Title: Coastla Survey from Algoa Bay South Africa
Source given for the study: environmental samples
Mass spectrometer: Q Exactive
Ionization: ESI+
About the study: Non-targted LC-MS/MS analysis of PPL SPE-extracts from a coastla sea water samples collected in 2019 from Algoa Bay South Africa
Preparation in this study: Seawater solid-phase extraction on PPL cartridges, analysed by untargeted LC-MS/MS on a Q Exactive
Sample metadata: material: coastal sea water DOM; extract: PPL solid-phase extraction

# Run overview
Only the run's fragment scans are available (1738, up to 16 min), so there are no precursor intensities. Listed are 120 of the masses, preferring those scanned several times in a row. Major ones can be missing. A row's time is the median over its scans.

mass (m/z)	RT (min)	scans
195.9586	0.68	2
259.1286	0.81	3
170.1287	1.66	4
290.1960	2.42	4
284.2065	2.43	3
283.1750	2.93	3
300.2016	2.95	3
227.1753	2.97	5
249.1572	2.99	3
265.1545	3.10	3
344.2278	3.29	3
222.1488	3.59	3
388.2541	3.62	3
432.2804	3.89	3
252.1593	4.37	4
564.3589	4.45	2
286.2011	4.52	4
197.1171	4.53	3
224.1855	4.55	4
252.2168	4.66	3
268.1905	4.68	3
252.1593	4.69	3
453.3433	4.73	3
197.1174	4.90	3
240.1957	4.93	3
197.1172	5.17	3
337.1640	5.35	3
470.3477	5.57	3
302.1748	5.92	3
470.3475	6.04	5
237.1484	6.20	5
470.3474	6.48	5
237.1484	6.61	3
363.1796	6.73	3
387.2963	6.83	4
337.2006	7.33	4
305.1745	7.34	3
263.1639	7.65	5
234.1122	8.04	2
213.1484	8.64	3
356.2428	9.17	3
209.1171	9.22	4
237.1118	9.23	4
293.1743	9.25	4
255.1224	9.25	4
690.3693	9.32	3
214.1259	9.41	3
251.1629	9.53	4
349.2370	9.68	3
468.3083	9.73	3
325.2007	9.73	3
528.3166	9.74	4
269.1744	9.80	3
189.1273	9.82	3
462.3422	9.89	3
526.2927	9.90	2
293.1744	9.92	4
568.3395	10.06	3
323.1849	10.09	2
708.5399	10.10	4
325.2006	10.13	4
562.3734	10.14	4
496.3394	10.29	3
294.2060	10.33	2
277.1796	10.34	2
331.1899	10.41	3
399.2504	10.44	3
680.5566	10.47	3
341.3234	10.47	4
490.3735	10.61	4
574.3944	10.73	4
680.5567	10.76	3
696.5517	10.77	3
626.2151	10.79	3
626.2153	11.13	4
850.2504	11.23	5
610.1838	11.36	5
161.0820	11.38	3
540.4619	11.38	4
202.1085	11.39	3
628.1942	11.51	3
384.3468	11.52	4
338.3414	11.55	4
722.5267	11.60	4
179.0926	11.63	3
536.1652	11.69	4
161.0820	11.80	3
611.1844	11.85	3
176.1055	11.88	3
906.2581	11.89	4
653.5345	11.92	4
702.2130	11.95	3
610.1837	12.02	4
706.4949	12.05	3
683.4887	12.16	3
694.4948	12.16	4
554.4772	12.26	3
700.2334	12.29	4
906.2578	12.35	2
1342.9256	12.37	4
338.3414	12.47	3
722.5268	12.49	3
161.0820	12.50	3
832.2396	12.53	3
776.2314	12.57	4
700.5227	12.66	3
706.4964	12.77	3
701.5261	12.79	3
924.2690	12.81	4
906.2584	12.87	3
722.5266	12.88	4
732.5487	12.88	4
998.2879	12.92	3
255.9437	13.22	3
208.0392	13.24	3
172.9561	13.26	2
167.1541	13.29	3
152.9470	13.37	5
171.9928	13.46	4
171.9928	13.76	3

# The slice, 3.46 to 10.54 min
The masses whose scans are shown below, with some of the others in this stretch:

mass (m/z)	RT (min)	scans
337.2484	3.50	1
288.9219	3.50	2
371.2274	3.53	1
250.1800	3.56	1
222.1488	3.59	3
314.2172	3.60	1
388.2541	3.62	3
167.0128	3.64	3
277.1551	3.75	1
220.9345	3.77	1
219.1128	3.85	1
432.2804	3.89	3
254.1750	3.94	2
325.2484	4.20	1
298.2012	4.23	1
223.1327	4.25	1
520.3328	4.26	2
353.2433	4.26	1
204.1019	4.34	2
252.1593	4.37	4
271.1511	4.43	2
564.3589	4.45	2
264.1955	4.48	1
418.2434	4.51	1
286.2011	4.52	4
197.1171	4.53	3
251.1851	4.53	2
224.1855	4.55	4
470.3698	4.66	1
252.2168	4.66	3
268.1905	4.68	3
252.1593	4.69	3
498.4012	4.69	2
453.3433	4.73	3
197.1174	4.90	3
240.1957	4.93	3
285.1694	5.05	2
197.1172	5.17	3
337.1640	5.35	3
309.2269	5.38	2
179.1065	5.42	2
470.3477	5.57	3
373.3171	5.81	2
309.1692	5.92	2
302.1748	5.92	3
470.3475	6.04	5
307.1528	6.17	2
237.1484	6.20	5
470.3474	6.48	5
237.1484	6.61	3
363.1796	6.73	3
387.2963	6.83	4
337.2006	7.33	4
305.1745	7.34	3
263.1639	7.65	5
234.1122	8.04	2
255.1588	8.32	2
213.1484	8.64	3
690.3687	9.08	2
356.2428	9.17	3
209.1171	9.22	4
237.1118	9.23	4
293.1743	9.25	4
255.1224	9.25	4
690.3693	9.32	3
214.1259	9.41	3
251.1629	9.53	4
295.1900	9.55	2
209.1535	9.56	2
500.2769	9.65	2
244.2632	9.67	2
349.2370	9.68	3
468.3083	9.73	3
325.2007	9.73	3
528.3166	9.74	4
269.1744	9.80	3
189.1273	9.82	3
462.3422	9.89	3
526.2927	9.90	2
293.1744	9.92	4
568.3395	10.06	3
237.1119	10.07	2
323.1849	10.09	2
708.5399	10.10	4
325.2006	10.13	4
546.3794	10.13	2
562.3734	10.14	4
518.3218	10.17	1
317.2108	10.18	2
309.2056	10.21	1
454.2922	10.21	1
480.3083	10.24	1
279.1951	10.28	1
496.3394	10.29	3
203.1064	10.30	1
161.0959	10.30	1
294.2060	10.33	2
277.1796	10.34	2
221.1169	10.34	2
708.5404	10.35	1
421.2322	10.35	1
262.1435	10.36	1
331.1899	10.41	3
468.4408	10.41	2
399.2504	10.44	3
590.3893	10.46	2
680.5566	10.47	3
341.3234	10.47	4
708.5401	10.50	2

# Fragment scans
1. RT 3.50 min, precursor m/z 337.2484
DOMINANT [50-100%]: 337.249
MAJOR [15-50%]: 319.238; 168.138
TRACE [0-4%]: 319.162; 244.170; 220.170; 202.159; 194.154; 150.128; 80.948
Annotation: The ion is C19H33N2O3+.
Peak assignments:
337.249: C19H33N2O3+ precursor
319.238: C19H31N2O2+ (loss of H2O)
244.170: C16H22NO+
220.170: C14H22NO+ (loss of C5H11NO2)
202.159: C14H20N+ (loss of C5H13NO3)
194.154: C12H20NO+ (loss of C7H13NO2)
168.138: C10H18NO+ (loss of C9H15NO2)
150.128: C10H16N+ (loss of C9H17NO3)

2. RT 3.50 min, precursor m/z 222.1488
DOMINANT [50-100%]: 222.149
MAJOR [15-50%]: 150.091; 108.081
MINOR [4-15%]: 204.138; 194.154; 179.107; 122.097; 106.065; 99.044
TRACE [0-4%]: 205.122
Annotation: The ion is C13H20NO2+.
Peak assignments:
222.149: C13H20NO2+ precursor
205.122: C13H17O2+ (loss of NH3)
204.138: C13H18NO+ (loss of H2O)
194.154: C12H20NO+ (loss of CO)
179.107: C11H15O2+ (loss of C2H5N)
150.091: C9H12NO+ (loss of C4H8O)
122.097: C8H12N+ (loss of C5H8O2)
108.081: C7H10N+ (loss of C6H10O2)
106.065: C7H8N+ (loss of C6H12O2)
99.044: C5H7O2+ (loss of C8H13N)

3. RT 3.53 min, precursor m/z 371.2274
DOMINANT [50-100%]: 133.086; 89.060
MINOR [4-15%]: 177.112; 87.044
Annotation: [M+H]+ of C16H34O9: Octaethylene glycol, OCCOCCOCCOCCOCCOCCOCCOCCO.
Chance of each structure for C16H34O9 [M+H]+:
Octaethylene glycol, OCCOCCOCCOCCOCCOCCOCCOCCO, p=0.92
other, p=0.08
Peak assignments:
177.112: C8H17O4+ (loss of C8H18O5)
133.086: C6H13O3+
89.060: C4H9O2+
87.044: C4H7O2+

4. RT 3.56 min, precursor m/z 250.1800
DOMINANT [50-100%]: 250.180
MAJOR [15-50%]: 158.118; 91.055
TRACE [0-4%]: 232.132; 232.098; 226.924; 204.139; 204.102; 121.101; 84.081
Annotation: C15H24NO2+; most likely C15H24NO2 as [M]+. No structure assigned.
Chance of each structure:
C[N+](C)(CCCCCC(=O)O)Cc1ccccc1 as [M]+ (in silico), p=0.21
8-(benzylamino)octanoic acid, O=C(O)CCCCCCCNCc1ccccc1 as [M+H]+, p=0.03
other, p=0.76
Peak assignments:
250.180: C15H24NO2+ precursor
158.118: C8H16NO2+ (loss of C7H8)
121.101: C9H13+ (loss of C6H11NO2)
91.055: C7H7+ (loss of C8H17NO2)

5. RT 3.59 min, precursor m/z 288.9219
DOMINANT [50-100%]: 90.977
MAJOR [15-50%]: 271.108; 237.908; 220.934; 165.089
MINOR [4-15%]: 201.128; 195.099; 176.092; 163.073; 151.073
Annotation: Likely inorganic or metal-containing ion. A better scan would help confirm this.

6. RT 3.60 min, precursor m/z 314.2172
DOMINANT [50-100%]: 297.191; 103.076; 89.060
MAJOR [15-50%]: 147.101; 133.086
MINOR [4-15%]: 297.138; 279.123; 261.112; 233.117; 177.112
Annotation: C13H32NO7+; most likely C13H28O7 as [M+NH4]+. No structure assigned.
Chance of each structure for C13H28O7 [M+NH4]+:
hexaethylene glycol monomethyl ether, COCCOCCOCCOCCOCCOCCO, p=0.46
other, p=0.54
Peak assignments:
297.191: C13H29O7+ (loss of NH3)
147.101: C7H15O3+
133.086: C6H13O3+
103.076: C5H11O2+
89.060: C4H9O2+

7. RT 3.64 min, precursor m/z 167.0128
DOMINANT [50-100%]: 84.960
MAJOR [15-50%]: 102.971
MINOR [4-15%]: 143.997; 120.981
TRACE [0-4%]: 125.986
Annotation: Likely inorganic or metal-containing ion.

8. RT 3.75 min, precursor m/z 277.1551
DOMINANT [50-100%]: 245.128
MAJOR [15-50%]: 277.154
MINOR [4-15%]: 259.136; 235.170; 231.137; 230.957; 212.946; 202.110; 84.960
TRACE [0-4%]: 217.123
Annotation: Best ion formula, uncertain: C15H21N2O3+. A better scan would help confirm this.
Peak assignments:
277.154: C15H21N2O3+ precursor
245.128: C14H17N2O2+ (loss of CH4O)

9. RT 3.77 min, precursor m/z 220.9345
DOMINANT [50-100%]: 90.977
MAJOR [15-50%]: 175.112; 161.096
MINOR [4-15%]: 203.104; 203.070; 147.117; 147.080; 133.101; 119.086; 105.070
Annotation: Unknown.

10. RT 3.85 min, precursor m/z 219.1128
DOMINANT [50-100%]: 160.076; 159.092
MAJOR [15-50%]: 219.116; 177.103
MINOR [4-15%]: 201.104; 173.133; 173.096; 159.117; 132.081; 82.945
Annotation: [M+H]+ of C12H14N2O2; a weak lead is N-Acetylserotonin, CC(=O)NCCc1c[nH]c2ccc(O)cc12 or something close to it.
Chance of each structure for C12H14N2O2 [M+H]+:
N-Acetylserotonin, CC(=O)NCCc1c[nH]c2ccc(O)cc12, p=0.10
N-[2-(2-oxo-1,3-dihydroindol-3-yl)ethyl]acetamide, CC(=O)NCCC1C(=O)Nc2ccccc21, p=0.09
1-acetyl-1,2,3,3a,8,8ahexahydropyrrolo[2,3-b]indol-3a-ol, CC(=O)N1CCC2(O)c3ccccc3NC12, p=0.04
other, p=0.77
Peak assignments:
219.116: C12H15N2O2+ precursor
177.103: C10H13N2O+ (loss of C2H2O)
160.076: C10H10NO+ (loss of C2H5NO)
159.092: C10H11N2+ (loss of C2H4O2)
132.081: C9H10N+ (loss of C3H5NO2)

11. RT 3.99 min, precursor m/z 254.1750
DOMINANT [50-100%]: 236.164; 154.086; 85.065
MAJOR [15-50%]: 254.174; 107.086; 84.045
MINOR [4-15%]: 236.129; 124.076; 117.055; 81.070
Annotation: The ion is C14H24NO3+.
Peak assignments:
254.174: C14H24NO3+ precursor
236.164: C14H22NO2+ (loss of H2O)
154.086: C8H12NO2+ (loss of C6H12O)
124.076: C7H10NO+ (loss of C7H14O2)
117.055: C5H9O3+ (loss of C9H15N)
107.086: C8H11+ (loss of C6H13NO3)
85.065: C5H9O+ (loss of C9H15NO2)
84.045: C4H6NO+ (loss of C10H18O2)
81.070: C6H9+ (loss of C8H15NO3)

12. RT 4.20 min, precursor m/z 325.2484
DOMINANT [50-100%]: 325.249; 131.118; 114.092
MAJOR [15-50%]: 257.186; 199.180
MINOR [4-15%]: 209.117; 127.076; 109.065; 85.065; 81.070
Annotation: The ion is C18H33N2O3+.
Peak assignments:
325.249: C18H33N2O3+ precursor
257.186: C13H25N2O3+ (loss of C5H8)
209.117: C12H17O3+ (loss of C6H16N2)
199.180: C11H23N2O+ (loss of C7H10O2)
131.118: C6H15N2O+ (loss of C12H18O2)
127.076: C7H11O2+ (loss of C11H22N2O)
114.092: C6H12NO+
109.065: C7H9O+
85.065: C5H9O+
81.070: C6H9+

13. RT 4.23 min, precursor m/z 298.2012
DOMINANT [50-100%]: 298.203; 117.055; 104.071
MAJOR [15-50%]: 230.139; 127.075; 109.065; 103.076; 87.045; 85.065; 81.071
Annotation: The ion is C16H28NO4+.
Peak assignments:
298.203: C16H28NO4+ precursor
230.139: C11H20NO4+ (loss of C5H8)
127.075: C7H11O2+ (loss of C9H17NO2)
117.055: C5H9O3+ (loss of C11H19NO)
109.065: C7H9O+ (loss of C9H19NO3)
104.071: C4H10NO2+ (loss of C12H18O2)
103.076: C5H11O2+ (loss of C11H17NO2)
87.045: C4H7O2+
85.065: C5H9O+
81.071: C6H9+

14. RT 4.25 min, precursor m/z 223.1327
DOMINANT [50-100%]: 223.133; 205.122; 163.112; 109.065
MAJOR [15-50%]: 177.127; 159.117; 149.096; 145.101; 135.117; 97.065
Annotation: The ion is C13H19O3+.
Peak assignments:
223.133: C13H19O3+ precursor
177.127: C12H17O+ (loss of CH2O2)
163.112: C11H15O+ (loss of C2H4O2)
159.117: C12H15+ (loss of CH2O2 + H2O)
149.096: C10H13O+ (loss of C3H6O2)
145.101: C11H13+ (loss of C2H6O3)
135.117: C10H15+ (loss of C3H4O3)
109.065: C7H9O+ (loss of C6H10O2)
97.065: C6H9O+ (loss of C7H10O2)

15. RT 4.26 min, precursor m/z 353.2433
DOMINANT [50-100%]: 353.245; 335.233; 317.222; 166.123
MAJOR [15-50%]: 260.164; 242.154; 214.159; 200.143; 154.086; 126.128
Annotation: The ion is C19H33N2O4+.
Peak assignments:
353.245: C19H33N2O4+ precursor
335.233: C19H31N2O3+ (loss of H2O)
317.222: C19H29N2O2+ (loss of 2 H2O)
260.164: C16H22NO2+
242.154: C16H20NO+
166.123: C10H16NO+ (loss of C9H17NO3)
126.128: C8H16N+

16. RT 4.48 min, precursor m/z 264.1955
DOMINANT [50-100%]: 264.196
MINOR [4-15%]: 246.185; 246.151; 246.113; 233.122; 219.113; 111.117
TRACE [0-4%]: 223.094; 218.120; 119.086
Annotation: Best ion formula, uncertain: C16H26NO2+.

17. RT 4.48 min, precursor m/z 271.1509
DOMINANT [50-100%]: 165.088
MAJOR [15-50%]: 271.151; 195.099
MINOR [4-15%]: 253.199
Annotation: Best ion formula, uncertain: C10H19N6O3+. This ion alone may not settle the call.
Peak assignments:
271.151: C10H19N6O3+ precursor
195.099: C7H11N6O+ (loss of C3H8O2)
165.088: C6H9N6+ (loss of C4H10O3)

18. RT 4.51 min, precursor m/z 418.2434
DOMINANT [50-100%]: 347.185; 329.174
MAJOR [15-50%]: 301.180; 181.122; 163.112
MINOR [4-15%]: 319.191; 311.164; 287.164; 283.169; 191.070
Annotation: Best ion formula, uncertain: C20H36NO8+.
Peak assignments:
347.185: C20H27O5+
329.174: C20H25O4+
319.191: C19H27O4+
301.180: C19H25O3+
287.164: C18H23O3+
191.070: C11H11O3+
181.122: C11H17O2+
163.112: C11H15O+

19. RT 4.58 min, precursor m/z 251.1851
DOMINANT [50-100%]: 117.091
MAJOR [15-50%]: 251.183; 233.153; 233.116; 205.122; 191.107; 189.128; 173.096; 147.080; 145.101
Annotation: C12H27O5+; most likely C12H26O5 as [M+H]+. No structure assigned.

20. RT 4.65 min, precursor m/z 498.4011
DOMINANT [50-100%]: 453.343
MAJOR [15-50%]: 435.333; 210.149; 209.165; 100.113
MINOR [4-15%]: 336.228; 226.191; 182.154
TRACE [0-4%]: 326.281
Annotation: By mass alone: 100.113 C6H14N+.

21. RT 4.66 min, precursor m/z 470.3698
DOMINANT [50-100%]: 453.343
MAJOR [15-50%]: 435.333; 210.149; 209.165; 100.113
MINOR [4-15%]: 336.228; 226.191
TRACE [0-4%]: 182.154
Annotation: Tentatively O=C1CCCCC(=O)NCCCCCCNC(=O)CCCCC(=O)NCCCCCCN1 (C24H44N4O4, [M+NH4]+).
Chance of each structure for C24H44N4O4 [M+NH4]+:
O=C1CCCCC(=O)NCCCCCCNC(=O)CCCCC(=O)NCCCCCCN1, p=0.68
other, p=0.32
Peak assignments:
453.343: C24H45N4O4+ (loss of NH3)
435.333: C24H43N4O3+ (loss of H2O + NH3)
210.149: C12H20NO2+
209.165: C12H21N2O+
100.113: C6H14N+

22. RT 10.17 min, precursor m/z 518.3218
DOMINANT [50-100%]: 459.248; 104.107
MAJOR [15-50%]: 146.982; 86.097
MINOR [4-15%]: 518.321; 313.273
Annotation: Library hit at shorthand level: LPC 16:0 | C24H50NO7P | [M+Na]+. Branching and the place of the chain on the backbone are not determined.
Peak assignments:
518.321: C24H50NNaO7P+ precursor
459.248: C21H41NaO7P+ (loss of C3H9N)
146.982: C2H5NaO4P+
104.107: C5H14NO+
86.097: C5H12N+

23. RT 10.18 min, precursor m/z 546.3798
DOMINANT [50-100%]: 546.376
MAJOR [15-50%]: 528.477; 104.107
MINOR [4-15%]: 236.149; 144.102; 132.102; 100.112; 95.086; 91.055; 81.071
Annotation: [M+H]+ of LDGTS 22:6, C32H51NO6 (rule-based lipid annotation).
Peak assignments:
546.376: C32H52NO6+ precursor
236.149: C10H22NO5+
144.102: C7H14NO2+
132.102: C6H14NO2+
100.112: C6H14N+
95.086: C7H11+
91.055: C7H7+
81.071: C6H9+

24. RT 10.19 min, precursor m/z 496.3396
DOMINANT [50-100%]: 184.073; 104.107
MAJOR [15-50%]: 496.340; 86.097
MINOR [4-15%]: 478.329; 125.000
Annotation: [M+H]+ of LPC 16:0, C24H50NO7P (rule-based lipid annotation).
Peak assignments:
496.340: C24H51NO7P+ precursor
478.329: C24H49NO6P+ (loss of H2O)
184.073: C5H15NO4P+
125.000: C2H6O4P+
104.107: C5H14NO+
86.097: C5H12N+

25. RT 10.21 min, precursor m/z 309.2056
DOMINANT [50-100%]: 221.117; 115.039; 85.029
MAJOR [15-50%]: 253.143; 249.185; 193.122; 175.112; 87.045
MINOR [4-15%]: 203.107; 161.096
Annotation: C18H29O4+; most likely C18H28O4 as [M+H]+. No structure assigned.
Peak assignments:
253.143: C14H21O4+ (loss of C4H8)
249.185: C16H25O2+ (loss of C2H4O2)
221.117: C13H17O3+ (loss of C5H12O)
193.122: C12H17O2+ (loss of C6H12O2)
175.112: C12H15O+ (loss of C6H14O3)
161.096: C11H13O+ (loss of C7H16O3)
115.039: C5H7O3+ (loss of C13H22O)
87.045: C4H7O2+
85.029: C4H5O2+

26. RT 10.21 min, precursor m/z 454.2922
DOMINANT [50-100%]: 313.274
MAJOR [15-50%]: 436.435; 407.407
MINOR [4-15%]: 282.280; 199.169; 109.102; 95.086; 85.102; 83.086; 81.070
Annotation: Level 3: LPE 16:0 | C21H44NO7P | [M+H]+.
Peak assignments:
313.274: C19H37O3+ (loss of C2H8NO4P)
282.280: C18H36NO+ (loss of C3H9O6P)
109.102: C8H13+
95.086: C7H11+
85.102: C6H13+
83.086: C6H11+
81.070: C6H9+

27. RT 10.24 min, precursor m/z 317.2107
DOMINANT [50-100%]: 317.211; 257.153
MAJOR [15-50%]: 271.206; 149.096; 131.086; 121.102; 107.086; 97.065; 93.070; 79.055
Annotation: The ion is C20H29O3+.
Peak assignments:
317.211: C20H29O3+ precursor
271.206: C19H27O+ (loss of CH2O2)
257.153: C17H21O2+ (loss of C3H8O)
149.096: C10H13O+ (loss of C10H16O2)
131.086: C10H11+ (loss of C10H18O3)
121.102: C9H13+ (loss of C11H16O3)
107.086: C8H11+
97.065: C6H9O+
93.070: C7H9+
79.055: C6H7+

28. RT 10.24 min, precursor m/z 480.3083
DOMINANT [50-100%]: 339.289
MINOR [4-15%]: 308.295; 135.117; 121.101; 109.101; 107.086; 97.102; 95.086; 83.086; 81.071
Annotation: Level 3: LPE 18:1 | C23H46NO7P | [M+H]+.
Peak assignments:
339.289: C21H39O3+ (loss of C2H8NO4P)
308.295: C20H38NO+ (loss of C3H9O6P)
135.117: C10H15+
121.101: C9H13+
109.101: C8H13+
107.086: C8H11+
97.102: C7H13+
95.086: C7H11+
83.086: C6H11+
81.071: C6H9+

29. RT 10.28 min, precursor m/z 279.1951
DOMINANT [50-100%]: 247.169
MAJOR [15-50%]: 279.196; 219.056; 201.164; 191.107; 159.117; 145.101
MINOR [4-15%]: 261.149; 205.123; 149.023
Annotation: The ion is C17H27O3+.
Peak assignments:
279.196: C17H27O3+ precursor
247.169: C16H23O2+ (loss of CH4O)
205.123: C13H17O2+ (loss of C4H10O)
201.164: C15H21+ (loss of C2H6O3)
191.107: C12H15O2+ (loss of C5H12O)
159.117: C12H15+ (loss of C5H12O3)
145.101: C11H13+ (loss of C6H14O3)

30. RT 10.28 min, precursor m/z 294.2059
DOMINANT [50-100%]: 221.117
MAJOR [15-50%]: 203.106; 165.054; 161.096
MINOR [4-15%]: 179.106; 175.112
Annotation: The ion is C17H28NO3+.
Peak assignments:
221.117: C13H17O3+ (loss of C4H11N)
179.106: C11H15O2+ (loss of C6H13NO)
175.112: C12H15O+ (loss of C5H13NO2)
165.054: C9H9O3+ (loss of C8H19N)
161.096: C11H13O+ (loss of C6H15NO2)

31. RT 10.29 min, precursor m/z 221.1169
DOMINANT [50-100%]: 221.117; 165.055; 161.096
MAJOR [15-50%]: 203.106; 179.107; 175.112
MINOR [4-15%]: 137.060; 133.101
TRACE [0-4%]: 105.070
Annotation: The ion is C13H17O3+.
Peak assignments:
221.117: C13H17O3+ precursor
203.106: C13H15O2+ (loss of H2O)
179.107: C11H15O2+ (loss of C2H2O)
175.112: C12H15O+ (loss of CH2O2)
165.055: C9H9O3+ (loss of C4H8)
161.096: C11H13O+ (loss of C2H4O2)
137.060: C8H9O2+ (loss of C5H8O)
133.101: C10H13+ (loss of C3H4O3)

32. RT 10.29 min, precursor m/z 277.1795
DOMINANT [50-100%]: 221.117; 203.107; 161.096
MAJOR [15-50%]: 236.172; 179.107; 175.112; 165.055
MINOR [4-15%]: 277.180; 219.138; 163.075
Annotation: The ion is C17H25O3+.
Peak assignments:
277.180: C17H25O3+ precursor
221.117: C13H17O3+ (loss of C4H8)
219.138: C14H19O2+ (loss of C3H6O)
203.107: C13H15O2+ (loss of C4H10O)
179.107: C11H15O2+ (loss of C6H10O)
175.112: C12H15O+ (loss of C5H10O2)
165.055: C9H9O3+ (loss of C8H16)
163.075: C10H11O2+ (loss of C7H14O)
161.096: C11H13O+ (loss of C6H12O2)

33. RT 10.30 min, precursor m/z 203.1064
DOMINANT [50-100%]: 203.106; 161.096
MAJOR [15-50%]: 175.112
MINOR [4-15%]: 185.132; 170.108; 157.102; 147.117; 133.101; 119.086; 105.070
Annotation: The ion is C13H15O2+.
Peak assignments:
203.106: C13H15O2+ precursor
175.112: C12H15O+ (loss of CO)
161.096: C11H13O+ (loss of C2H2O)
157.102: C12H13+ (loss of CH2O2)
147.117: C11H15+ (loss of C2O2)
133.101: C10H13+ (loss of C3H2O2)
119.086: C9H11+ (loss of C4H4O2)
105.070: C8H9+ (loss of C5H6O2)

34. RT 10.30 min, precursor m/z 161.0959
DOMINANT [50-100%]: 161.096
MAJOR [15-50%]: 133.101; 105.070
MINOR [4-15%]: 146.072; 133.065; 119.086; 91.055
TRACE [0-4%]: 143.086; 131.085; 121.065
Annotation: The ion is C11H13O+.
Peak assignments:
161.096: C11H13O+ precursor
146.072: C10H10O+•
143.086: C11H11+ (loss of H2O)
133.101: C10H13+ (loss of CO)
133.065: C9H9O+ (loss of C2H4)
131.085: C10H11+ (loss of CH2O)
121.065: C8H9O+ (loss of C3H4)
119.086: C9H11+ (loss of C2H2O)
105.070: C8H9+ (loss of C3H4O)
91.055: C7H7+ (loss of C4H6O)

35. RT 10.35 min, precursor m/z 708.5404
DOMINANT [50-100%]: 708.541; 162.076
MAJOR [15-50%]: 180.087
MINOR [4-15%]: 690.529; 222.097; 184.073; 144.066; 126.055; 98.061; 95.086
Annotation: [M+H]+ of C41H73NO8; probably Bacteriohopanetetrol carbapseudopentose ether, CC(CCC(O)C(O)C(O)COC1C(N)C(O)C(O)C1(O)CO)C1CCC2(C)C1CCC1(C)C2CCC2C3(C)CCCC(C)(C)C3CCC21C or a near isomer.
Chance of each structure for C41H73NO8 [M+H]+:
Bacteriohopanetetrol carbapseudopentose ether, CC(CCC(O)C(O)C(O)COC1C(N)C(O)C(O)C1(O)CO)C1CCC2(C)C1CCC1(C)C2CCC2C3(C)CCCC(C)(C)C3CCC21C, p=0.42
Bacteriohopanetetrol glucosamine, CC(CCC(O)C(O)C(O)COC1OC(CO)C(O)C(O)C1N)C1CCC2(C)C1CCC1(C)C2CCC2C3(C)CCCC(C)(C)C3CCC21C, p=0.04
other, p=0.54
Peak assignments:
708.541: C41H74NO8+ precursor
222.097: C8H16NO6+
180.087: C6H14NO5+
162.076: C6H12NO4+
144.066: C6H10NO3+
126.055: C6H8NO2+
98.061: C5H8NO+
95.086: C7H11+

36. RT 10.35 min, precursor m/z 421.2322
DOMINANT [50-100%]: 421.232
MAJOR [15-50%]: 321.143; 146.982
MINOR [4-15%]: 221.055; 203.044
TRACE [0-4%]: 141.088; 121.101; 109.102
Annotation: C18H39NaO7P+; most likely C18H39O7P as [M+Na]+. No structure assigned.
Chance of each structure for C18H39O7P [M+Na]+:
Tri(butoxyethyl)phosphate, CCCCOCCOP(=O)(OCCOCCCC)OCCOCCCC, p=0.17
other, p=0.83
Peak assignments:
421.232: C18H39NaO7P+ precursor
321.143: C12H27NaO6P+ (loss of C6H12O)
221.055: C6H15NaO5P+
203.044: C6H13NaO4P+
146.982: C2H5NaO4P+
141.088: C6H14NaO2+

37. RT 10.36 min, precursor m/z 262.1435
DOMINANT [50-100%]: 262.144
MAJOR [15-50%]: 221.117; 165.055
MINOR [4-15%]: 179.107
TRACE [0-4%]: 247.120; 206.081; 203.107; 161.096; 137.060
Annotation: The ion is C15H20NO3+.
Peak assignments:
262.144: C15H20NO3+ precursor
221.117: C13H17O3+ (loss of C2H3N)
206.081: C11H12NO3+ (loss of C4H8)
203.107: C13H15O2+ (loss of C2H5NO)
179.107: C11H15O2+ (loss of C4H5NO)
165.055: C9H9O3+ (loss of C6H11N)
161.096: C11H13O+ (loss of C4H7NO2)
137.060: C8H9O2+ (loss of C7H11NO)

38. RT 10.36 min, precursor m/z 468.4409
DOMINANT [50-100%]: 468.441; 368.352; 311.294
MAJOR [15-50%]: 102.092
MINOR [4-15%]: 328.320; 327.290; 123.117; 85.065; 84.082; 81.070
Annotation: [M+H]+ of C29H57NO3; a weak lead is CCCCCCCCCCCCCCCCCC(=O)OCCN1C(C)(C)CC(O)CC1(C)C or something close to it. Class: Fatty Acyls.
Peak assignments:
468.441: C29H58NO3+ precursor
368.352: C23H46NO2+ (loss of C6H12O)
327.290: C20H39O3+ (loss of C9H19N)
311.294: C20H39O2+ (loss of C9H19NO)
123.117: C9H15+
102.092: C5H12NO+
85.065: C5H9O+
84.082: C5H10N+
81.070: C6H9+

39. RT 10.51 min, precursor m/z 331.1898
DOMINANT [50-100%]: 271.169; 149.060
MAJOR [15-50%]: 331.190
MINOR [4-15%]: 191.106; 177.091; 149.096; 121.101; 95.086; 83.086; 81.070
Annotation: The ion is C20H27O4+.
Peak assignments:
331.190: C20H27O4+ precursor
271.169: C18H23O2+ (loss of C2H4O2)
191.106: C12H15O2+ (loss of C8H12O2)
177.091: C11H13O2+ (loss of C9H14O2)
149.096: C10H13O+ (loss of C10H14O3)
149.060: C9H9O2+ (loss of C11H18O2)
121.101: C9H13+
95.086: C7H11+
83.086: C6H11+
81.070: C6H9+

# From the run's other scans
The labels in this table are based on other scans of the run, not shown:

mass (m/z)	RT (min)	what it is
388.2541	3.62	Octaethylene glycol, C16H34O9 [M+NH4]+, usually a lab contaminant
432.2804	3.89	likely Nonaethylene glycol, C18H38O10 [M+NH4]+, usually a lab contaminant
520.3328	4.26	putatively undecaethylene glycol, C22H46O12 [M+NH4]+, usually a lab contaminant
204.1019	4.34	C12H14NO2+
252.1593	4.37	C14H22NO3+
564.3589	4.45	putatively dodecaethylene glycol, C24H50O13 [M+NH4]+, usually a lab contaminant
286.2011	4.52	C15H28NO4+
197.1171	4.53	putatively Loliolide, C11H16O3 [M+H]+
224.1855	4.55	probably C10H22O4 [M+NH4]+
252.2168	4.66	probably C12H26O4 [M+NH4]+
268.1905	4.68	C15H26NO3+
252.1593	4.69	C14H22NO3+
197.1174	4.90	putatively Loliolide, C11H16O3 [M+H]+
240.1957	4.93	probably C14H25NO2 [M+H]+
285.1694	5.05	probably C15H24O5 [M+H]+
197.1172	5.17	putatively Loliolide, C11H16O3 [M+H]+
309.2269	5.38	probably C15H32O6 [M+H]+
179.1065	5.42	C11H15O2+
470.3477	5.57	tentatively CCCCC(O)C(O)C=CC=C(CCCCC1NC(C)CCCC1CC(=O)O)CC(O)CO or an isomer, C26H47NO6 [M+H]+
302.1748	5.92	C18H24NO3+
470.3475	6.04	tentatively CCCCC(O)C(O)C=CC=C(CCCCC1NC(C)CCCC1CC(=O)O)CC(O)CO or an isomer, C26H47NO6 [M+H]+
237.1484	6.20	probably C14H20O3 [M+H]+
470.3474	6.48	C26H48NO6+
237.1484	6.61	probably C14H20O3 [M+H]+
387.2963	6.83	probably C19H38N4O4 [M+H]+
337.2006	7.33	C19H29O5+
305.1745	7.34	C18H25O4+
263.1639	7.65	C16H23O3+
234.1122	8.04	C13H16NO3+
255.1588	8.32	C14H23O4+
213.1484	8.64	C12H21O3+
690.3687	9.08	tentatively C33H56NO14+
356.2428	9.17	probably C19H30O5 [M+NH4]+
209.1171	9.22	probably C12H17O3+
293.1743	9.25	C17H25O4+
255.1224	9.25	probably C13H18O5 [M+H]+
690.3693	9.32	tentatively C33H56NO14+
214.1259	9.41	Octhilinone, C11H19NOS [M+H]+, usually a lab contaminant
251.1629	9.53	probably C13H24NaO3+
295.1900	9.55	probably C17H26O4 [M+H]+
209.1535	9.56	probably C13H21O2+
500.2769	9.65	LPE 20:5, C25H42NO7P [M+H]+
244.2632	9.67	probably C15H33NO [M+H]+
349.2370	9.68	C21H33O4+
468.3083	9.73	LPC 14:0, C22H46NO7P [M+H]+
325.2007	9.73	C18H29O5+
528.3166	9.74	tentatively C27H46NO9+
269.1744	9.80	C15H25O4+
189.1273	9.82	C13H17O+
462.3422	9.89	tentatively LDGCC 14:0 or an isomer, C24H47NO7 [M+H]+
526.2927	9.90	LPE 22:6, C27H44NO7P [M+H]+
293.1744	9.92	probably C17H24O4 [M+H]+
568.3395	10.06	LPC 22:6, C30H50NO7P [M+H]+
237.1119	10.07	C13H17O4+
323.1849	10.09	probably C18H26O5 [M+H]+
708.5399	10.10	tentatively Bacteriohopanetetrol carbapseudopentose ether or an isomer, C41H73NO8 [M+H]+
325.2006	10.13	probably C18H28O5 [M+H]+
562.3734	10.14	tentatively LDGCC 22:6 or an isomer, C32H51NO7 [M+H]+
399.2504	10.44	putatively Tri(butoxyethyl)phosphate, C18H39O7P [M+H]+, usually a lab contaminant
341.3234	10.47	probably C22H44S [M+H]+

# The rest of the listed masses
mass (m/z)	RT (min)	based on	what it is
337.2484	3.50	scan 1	C19H33N2O3+
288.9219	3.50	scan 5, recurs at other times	probably an inorganic or metal-containing ion (perhaps background, or a peak's tail)
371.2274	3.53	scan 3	Octaethylene glycol, C16H34O9 [M+H]+, usually a lab contaminant
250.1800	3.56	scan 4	probably C15H24NO2 [M]+
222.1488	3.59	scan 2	C13H20NO2+
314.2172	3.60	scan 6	probably C13H28O7 [M+NH4]+
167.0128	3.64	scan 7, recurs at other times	probably an inorganic or metal-containing ion (perhaps background, or a peak's tail)
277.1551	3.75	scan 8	tentatively C15H21N2O3+
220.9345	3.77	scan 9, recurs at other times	unassigned (perhaps background, or a peak's tail)
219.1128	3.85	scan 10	tentatively N-Acetylserotonin or an isomer, C12H14N2O2 [M+H]+
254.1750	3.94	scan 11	C14H24NO3+
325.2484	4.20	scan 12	C18H33N2O3+
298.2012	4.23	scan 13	C16H28NO4+
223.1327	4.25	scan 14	C13H19O3+
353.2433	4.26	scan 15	C19H33N2O4+
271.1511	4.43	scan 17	tentatively C10H19N6O3+
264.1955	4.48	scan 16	tentatively C16H26NO2+
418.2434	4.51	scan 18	tentatively C20H36NO8+
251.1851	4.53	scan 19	probably C12H26O5 [M+H]+
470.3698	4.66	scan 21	tentatively O=C1CCCCC(=O)NCCCCCCNC(=O)CCCCC(=O)NCCCCCCN1, C24H44N4O4 [M+NH4]+, usually a lab contaminant
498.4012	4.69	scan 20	unassigned
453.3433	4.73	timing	probably [M+H]+ of the molecule that gives 470.3698 (tentatively O=C1CCCCC(=O)NCCCCCCNC(=O)CCCCC(=O)NCCCCCCN1), usually a lab contaminant
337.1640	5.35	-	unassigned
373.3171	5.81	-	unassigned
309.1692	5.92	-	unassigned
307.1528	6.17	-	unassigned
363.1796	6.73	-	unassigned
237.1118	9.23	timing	probably [M+H-H2O]+ of the molecule that gives 255.1224 (C13H18O5)
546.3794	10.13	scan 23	LDGTS 22:6, C32H51NO6 [M+H]+
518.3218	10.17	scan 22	putatively LPC 16:0, C24H50NO7P [M+Na]+
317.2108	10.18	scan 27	C20H29O3+
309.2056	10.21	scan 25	probably C18H28O4 [M+H]+
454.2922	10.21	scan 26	LPE 16:0, C21H44NO7P [M+H]+
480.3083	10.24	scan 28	LPE 18:1, C23H46NO7P [M+H]+
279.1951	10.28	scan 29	C17H27O3+
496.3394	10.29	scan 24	LPC 16:0, C24H50NO7P [M+H]+
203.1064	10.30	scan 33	C13H15O2+
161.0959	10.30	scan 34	C11H13O+
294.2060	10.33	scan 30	C17H28NO3+
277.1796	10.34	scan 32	C17H25O3+
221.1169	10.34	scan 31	C13H17O3+
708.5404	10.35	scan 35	likely Bacteriohopanetetrol carbapseudopentose ether or an isomer, C41H73NO8 [M+H]+
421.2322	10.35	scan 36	probably C18H39O7P [M+Na]+
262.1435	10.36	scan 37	C15H20NO3+
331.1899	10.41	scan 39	C20H27O4+
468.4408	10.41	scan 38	tentatively CCCCCCCCCCCCCCCCCC(=O)OCCN1C(C)(C)CC(O)CC1(C)C or an isomer, C29H57NO3 [M+H]+, usually a lab contaminant
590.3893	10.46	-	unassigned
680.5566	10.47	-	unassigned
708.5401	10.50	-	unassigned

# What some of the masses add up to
- At 4.66 min, 2 masses probably come from one molecule, tentatively O=C1CCCCC(=O)NCCCCCCNC(=O)CCCCC(=O)NCCCCCCN1 (C24H44N4O4), usually a lab contaminant: 470.3698 [M+NH4]+ and 453.3433 [M+H]+.
- At 9.25 min, 2 masses probably come from one molecule, C13H18O5: 255.1224 [M+H]+ and 237.1118 [M+H-H2O]+.